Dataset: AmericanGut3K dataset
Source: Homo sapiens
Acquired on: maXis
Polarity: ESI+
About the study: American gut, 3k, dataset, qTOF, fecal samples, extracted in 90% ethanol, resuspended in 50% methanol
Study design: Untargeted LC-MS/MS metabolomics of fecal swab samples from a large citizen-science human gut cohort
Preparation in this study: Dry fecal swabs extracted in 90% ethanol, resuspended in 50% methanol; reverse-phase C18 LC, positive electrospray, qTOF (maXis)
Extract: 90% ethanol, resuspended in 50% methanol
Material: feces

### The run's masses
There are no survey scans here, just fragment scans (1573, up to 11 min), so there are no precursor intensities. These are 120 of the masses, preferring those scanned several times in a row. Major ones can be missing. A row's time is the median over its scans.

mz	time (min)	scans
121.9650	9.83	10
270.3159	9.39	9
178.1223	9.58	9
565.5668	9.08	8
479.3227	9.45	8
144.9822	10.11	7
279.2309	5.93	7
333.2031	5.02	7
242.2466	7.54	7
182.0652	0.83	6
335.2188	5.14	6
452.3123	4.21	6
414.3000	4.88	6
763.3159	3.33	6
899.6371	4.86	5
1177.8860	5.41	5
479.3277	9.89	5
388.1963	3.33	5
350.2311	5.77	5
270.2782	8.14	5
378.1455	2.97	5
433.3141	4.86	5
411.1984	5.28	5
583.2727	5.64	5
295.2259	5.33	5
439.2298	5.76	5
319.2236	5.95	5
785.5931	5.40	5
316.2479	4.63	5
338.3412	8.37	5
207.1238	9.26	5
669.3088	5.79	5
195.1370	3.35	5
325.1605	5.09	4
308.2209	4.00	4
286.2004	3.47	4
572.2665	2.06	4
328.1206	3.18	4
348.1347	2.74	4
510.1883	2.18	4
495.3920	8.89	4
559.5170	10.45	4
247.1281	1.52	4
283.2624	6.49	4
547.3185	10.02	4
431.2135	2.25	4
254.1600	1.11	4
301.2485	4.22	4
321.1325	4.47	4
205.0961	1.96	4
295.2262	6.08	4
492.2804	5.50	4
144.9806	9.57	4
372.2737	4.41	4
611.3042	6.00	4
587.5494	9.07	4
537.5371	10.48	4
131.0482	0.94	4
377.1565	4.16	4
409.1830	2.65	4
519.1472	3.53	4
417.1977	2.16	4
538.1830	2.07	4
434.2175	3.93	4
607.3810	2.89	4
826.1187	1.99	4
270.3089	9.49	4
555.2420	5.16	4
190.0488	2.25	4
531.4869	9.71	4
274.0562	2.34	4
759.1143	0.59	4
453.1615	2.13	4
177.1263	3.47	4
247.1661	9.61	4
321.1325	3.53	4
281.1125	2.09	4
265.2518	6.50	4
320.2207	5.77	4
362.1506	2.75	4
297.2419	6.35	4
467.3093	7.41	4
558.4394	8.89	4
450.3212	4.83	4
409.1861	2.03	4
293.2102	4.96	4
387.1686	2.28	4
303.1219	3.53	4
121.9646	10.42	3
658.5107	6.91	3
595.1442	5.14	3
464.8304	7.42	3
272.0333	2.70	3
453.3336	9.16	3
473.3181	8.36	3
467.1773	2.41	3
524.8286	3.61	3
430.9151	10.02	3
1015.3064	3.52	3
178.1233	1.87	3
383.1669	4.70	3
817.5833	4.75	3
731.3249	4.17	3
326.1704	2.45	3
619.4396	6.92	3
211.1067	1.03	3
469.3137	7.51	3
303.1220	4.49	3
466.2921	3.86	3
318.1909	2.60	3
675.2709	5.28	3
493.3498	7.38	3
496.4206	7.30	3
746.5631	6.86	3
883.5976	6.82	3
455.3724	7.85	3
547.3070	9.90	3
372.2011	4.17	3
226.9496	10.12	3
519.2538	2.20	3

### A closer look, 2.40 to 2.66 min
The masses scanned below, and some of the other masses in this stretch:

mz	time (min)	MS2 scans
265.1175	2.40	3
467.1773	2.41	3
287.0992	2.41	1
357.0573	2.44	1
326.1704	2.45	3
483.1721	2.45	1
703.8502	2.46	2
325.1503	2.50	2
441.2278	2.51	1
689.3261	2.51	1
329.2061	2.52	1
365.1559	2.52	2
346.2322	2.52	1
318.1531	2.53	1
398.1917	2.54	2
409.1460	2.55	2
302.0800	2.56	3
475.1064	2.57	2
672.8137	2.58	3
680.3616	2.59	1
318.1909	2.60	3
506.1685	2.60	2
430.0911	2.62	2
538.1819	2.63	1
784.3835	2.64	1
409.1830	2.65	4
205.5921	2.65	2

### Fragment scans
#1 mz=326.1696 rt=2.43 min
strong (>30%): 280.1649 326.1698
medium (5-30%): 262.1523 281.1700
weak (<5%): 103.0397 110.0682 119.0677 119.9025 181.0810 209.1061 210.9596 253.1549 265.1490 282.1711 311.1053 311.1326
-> Tentative composition C15H24N3O5+. This ion alone may not settle the call. (p = 0.52).
Annotated peaks:
  m/z 326.1698 precursor
  m/z 280.1649 C14H22N3O3+
  m/z 262.1523 C14H20N3O2+

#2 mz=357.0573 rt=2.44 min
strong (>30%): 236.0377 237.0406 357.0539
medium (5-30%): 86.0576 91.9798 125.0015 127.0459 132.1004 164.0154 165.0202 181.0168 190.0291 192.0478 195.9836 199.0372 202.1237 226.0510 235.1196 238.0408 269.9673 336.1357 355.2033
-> No formula scored well. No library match.

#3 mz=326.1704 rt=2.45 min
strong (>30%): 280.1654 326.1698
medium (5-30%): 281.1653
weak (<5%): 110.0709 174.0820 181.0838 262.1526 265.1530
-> Ion C15H24N3O5+, likely [M+H]+ of C15H23N3O5; structure open. (p = 0.78).
Annotated peaks:
  m/z 326.1698 precursor
  m/z 280.1654 C14H22N3O3+
  m/z 265.1530 C14H21N2O3+
  m/z 262.1526 C14H20N3O2+
  m/z 110.0709 C5H8N3+
Possible structures for C15H23N3O5 [M+H]+ (probability):
  O=C(O)CCCCCCCC(=O)NC(Cc1cnc[nH]1)C(=O)O (in silico): 20%
  none of these: 80%

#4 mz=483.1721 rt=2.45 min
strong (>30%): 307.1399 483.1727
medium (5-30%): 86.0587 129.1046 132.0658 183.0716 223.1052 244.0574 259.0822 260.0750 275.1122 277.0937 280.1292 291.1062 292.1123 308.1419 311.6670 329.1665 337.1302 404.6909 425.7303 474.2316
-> Tentative composition C20H32KN2O9+. This ion alone may not settle the call. (p = 0.64).
Annotated peaks:
  m/z 483.1727 precursor
  m/z 337.1302 C18H22KN2O2+
  m/z 307.1399 C14H24KN2O3+
  m/z 291.1062 C12H19O8+
  m/z 280.1292 C13H23KNO3+
  m/z 277.0937 C12H18KN2O3+
  m/z 275.1122 C12H19O7+
  m/z 260.0750 C10H14NO7+
  m/z 259.0822 C12H16KN2O2+
  m/z 244.0574 C8H15KNO5+
  m/z 223.1052 C11H15N2O3+
  m/z 86.0587 C4H8NO+

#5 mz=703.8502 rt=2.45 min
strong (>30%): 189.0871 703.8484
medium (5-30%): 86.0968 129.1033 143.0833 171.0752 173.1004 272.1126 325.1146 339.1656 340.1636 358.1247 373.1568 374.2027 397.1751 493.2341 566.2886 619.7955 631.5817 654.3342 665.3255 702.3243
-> Low-mass fragments fit 171.0752 C7H11N2O3+, 86.0968 C5H12N+. Possible markers: 86.0968 (leucine or isoleucine immonium). No formula scored well. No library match.

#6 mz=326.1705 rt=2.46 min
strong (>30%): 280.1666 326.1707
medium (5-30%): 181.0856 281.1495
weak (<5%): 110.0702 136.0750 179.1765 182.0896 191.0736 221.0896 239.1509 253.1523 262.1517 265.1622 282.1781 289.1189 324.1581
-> Tentative composition C15H24N3O5+. This scan alone may not settle the call.

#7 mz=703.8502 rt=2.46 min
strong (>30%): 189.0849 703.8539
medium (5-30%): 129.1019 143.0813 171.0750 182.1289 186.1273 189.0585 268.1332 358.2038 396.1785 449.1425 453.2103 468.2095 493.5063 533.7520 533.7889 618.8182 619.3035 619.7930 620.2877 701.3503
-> Low-mass fragments fit 171.0750 C7H11N2O3+, 129.1019 C6H13N2O+. No formula scored well. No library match.

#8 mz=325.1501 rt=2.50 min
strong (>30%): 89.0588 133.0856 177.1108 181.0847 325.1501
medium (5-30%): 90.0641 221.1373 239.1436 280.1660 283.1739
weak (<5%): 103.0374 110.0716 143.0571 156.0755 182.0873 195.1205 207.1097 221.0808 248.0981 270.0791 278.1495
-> Tentative composition C14H21N4O5+. This scan alone may not settle the call. (p = 0.79).
Annotated peaks:
  m/z 325.1501 precursor
  m/z 181.0847 C10H13O3+
  m/z 177.1108 C8H17O4+
  m/z 156.0755 C6H10N3O2+
  m/z 133.0856 C6H13O3+
  m/z 89.0588 C4H9O2+

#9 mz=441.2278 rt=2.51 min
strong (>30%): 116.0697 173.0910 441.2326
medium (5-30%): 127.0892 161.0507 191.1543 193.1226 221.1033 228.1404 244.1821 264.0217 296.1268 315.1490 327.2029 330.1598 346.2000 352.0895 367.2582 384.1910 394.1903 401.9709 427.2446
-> Low-mass fragments fit 173.0910 C7H13N2O3+, 116.0697 C5H10NO2+. No formula scored well. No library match.

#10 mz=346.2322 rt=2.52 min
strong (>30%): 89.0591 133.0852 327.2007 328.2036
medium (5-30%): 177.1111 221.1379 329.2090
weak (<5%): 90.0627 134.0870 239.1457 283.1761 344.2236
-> Low-mass fragments fit 133.0852 C6H13O3+, 89.0591 C4H9O2+. Possible markers: 133.0852 (polyethylene glycol unit), 89.0591 (polyethylene glycol unit). No formula scored well. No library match.

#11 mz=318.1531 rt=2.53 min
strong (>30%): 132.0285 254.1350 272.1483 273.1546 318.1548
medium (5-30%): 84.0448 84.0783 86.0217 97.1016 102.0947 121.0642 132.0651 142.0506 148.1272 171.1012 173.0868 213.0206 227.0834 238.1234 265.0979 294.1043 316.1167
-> Low-mass fragments fit 171.1012 C9H15O3+, 132.0651 C5H10NO3+, 121.0642 C8H9O+, 84.0448 C4H6NO+. No formula scored well. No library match.

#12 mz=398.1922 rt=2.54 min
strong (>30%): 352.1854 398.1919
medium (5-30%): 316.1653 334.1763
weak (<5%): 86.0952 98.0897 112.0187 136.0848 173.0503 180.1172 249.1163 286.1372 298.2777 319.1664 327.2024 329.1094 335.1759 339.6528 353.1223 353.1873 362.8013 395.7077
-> Tentative composition C21H29NNaO5+. (p = 0.60).
Annotated peaks:
  m/z 398.1919 precursor
  m/z 352.1854 C20H27NNaO3+
  m/z 334.1763 C20H25NNaO2+
  m/z 319.1664 C20H24NaO2+
  m/z 86.0952 C5H12N+

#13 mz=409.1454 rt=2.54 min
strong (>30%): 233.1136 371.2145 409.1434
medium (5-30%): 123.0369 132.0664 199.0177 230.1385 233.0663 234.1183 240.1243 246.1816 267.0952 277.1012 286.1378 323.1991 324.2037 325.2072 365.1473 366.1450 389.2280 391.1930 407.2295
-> Tentative composition C18H26NaO9+. Much of the strong signal is not assigned to this ion.

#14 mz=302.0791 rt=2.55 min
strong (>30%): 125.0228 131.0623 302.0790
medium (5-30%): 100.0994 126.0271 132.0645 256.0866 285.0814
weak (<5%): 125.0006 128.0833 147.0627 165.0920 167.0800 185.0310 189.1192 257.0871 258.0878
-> Likely CNC(=C[N+](=O)[O-])NCCSCc1ccc(C(=O)O)o1 (C11H15N3O5S, [M+H]+). (p = 0.74).
Annotated peaks:
  m/z 302.0790 precursor
  m/z 258.0878 C10H16N3O3S+
  m/z 167.0800 C8H11N2O2+
  m/z 131.0623 C5H11N2S+
  m/z 125.0228 C6H5O3+ from *Cc1ccc(C(=O)O)o1
Possible structures for C11H15N3O5S [M+H]+ (probability):
  CNC(=C[N+](=O)[O-])NCCSCc1ccc(C(=O)O)o1: 74%
  none of these: 26%

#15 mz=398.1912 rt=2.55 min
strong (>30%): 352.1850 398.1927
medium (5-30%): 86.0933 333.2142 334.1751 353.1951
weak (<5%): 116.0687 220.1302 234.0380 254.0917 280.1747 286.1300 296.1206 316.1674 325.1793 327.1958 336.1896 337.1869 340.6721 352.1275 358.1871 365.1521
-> Mass differences fit CH2O2 to 352.1850, CH2O2 + H2O to 334.1751. No formula scored well. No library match.

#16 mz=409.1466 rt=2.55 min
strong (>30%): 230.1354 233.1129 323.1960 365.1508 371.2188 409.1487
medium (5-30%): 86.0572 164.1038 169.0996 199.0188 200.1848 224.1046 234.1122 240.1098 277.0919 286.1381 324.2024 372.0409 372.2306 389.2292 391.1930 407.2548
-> Mass differences fit C6H8O6 to 233.1129. Low-mass fragments fit 169.0996 C13H13+. No formula scored well. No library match.

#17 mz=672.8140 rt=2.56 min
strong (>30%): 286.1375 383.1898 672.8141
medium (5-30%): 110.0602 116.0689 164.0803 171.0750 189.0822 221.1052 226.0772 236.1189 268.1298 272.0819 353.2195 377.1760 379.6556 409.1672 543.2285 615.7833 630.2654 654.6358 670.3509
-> Low-mass fragments fit 171.0750 C7H11N2O3+, 110.0602 C6H8NO+. No formula scored well. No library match.

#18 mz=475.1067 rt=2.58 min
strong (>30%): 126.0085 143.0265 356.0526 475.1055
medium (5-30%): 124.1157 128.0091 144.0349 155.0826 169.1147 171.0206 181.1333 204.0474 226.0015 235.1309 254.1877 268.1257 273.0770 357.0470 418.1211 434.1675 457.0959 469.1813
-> Mass differences fit H2O to 457.0959. No formula scored well. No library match.

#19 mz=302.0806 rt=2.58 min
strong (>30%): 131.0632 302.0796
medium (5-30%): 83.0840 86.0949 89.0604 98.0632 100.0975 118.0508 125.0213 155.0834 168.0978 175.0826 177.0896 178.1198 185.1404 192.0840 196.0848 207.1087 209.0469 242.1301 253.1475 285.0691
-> Composition C11H16N3O5S+; not identified further. This scan alone may not settle the call.

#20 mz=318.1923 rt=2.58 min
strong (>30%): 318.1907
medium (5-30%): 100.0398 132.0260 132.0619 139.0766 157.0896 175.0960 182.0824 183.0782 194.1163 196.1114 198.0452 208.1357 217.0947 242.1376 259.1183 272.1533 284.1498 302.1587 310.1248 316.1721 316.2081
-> Tentative composition C15H28NO6+. This scan alone may not settle the call.

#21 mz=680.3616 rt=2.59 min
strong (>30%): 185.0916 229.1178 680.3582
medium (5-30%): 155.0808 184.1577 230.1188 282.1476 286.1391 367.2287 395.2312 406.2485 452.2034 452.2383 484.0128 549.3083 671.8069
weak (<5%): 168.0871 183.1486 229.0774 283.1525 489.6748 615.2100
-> Low-mass fragments fit 155.0808 C7H11N2O2+. No formula scored well. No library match.

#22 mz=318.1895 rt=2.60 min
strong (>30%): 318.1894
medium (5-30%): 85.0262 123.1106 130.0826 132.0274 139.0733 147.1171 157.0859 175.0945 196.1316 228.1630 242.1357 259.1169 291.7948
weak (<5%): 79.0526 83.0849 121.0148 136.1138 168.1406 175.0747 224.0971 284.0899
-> Tentative composition C15H28NO6+. This scan alone may not settle the call.

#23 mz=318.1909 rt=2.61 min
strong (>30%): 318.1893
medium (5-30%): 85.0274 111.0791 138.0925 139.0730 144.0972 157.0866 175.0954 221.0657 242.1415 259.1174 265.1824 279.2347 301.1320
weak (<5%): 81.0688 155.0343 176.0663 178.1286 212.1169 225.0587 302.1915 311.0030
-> Tentative composition C15H28NO6+.

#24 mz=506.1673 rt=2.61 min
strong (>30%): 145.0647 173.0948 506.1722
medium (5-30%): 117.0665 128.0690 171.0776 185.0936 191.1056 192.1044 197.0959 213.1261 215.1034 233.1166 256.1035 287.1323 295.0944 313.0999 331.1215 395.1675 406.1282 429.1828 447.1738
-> Candidate ion formulas, none certain: C23H29N3O8P+, score 0.16. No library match.

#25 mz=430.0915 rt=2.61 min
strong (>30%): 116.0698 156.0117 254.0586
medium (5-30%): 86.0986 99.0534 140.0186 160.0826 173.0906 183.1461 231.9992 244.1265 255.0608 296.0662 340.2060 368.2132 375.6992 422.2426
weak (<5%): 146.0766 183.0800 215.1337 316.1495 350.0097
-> [M+H]+ of C16H19N3O9S; best candidate, uncertain: Cc1cc(N(C2OC(C(=O)O)C(O)C(O)C2O)S(=O)(=O)c2ccc(N)cc2)no1. This scan alone may not settle the call. (p = 0.59).
Annotated peaks:
  m/z 296.0662 C15H10N3O4+
  m/z 254.0586 C10H12N3O3S+
  m/z 183.0800 C13H11O+
  m/z 173.0906 C7H13N2O3+
  m/z 140.0186 C2H6NO6+
  m/z 116.0698 C5H10NO2+
Possible structures for C16H19N3O9S [M+H]+ (probability):
  Cc1cc(N(C2OC(C(=O)O)C(O)C(O)C2O)S(=O)(=O)c2ccc(N)cc2)no1: 59%
  Cc1cc(N(C(=O)C2OC(O)C(O)C(O)C2O)S(=O)(=O)c2ccc(N)cc2)no1: 3%
  none of these: 38%

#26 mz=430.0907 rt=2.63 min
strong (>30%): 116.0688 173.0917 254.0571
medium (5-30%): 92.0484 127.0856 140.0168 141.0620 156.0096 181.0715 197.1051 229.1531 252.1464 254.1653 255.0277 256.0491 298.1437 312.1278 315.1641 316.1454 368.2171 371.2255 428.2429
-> [M+H]+ of C16H19N3O9S; best candidate, uncertain: Cc1cc(N(C2OC(C(=O)O)C(O)C(O)C2O)S(=O)(=O)c2ccc(N)cc2)no1. This scan alone may not settle the call. (p = 0.66).
Annotated peaks:
  m/z 254.0571 C10H12N3O3S+
  m/z 197.1051 C13H13N2+
  m/z 173.0917 C7H13N2O3+
  m/z 156.0096 C6H6NO2S+
  m/z 127.0856 C6H11N2O+
  m/z 92.0484 C6H6N+
Possible structures for C16H19N3O9S [M+H]+ (probability):
  Cc1cc(N(C2OC(C(=O)O)C(O)C(O)C2O)S(=O)(=O)c2ccc(N)cc2)no1: 66%
  Cc1cc(N(C(=O)C2OC(O)C(O)C(O)C2O)S(=O)(=O)c2ccc(N)cc2)no1: 3%
  none of these: 31%

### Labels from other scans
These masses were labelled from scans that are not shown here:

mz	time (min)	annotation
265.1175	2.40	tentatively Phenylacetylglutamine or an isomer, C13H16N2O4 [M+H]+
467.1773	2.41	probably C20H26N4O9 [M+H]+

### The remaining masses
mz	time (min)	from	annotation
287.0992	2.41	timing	probably [M+Na]+ of the molecule that gives 265.1175 (tentatively Phenylacetylglutamine or an isomer)
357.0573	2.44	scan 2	not assigned
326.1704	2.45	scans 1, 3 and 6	probably C15H23N3O5 [M+H]+
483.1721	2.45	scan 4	tentatively C20H32KN2O9+
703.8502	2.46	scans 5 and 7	not assigned
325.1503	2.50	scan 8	tentatively C14H21N4O5+
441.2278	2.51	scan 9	not assigned
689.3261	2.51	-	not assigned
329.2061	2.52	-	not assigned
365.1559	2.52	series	likely an ethoxylated polymer, one of a series with steps of C2H4O
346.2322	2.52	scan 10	not assigned
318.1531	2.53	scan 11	not assigned
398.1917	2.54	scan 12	tentatively C21H29NNaO5+
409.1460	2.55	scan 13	tentatively C18H26NaO9+ (the spectrum may be mixed)
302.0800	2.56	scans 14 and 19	likely CNC(=C[N+](=O)[O-])NCCSCc1ccc(C(=O)O)o1, C11H15N3O5S [M+H]+
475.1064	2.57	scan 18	not assigned
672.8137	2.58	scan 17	not assigned
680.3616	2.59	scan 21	not assigned
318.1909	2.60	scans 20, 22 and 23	tentatively C15H28NO6+
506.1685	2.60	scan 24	not assigned
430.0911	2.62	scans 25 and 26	tentatively Cc1cc(N(C2OC(C(=O)O)C(O)C(O)C2O)S(=O)(=O)c2ccc(N)cc2)no1, C16H19N3O9S [M+H]+
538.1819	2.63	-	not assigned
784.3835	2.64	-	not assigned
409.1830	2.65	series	likely an ethoxylated polymer, one of a series with steps of C2H4O
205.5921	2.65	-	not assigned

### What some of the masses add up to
- At 2.40 min, 2 masses probably come from one molecule, tentatively Phenylacetylglutamine or an isomer (C13H16N2O4): 265.1175 [M+H]+ and 287.0992 [M+Na]+.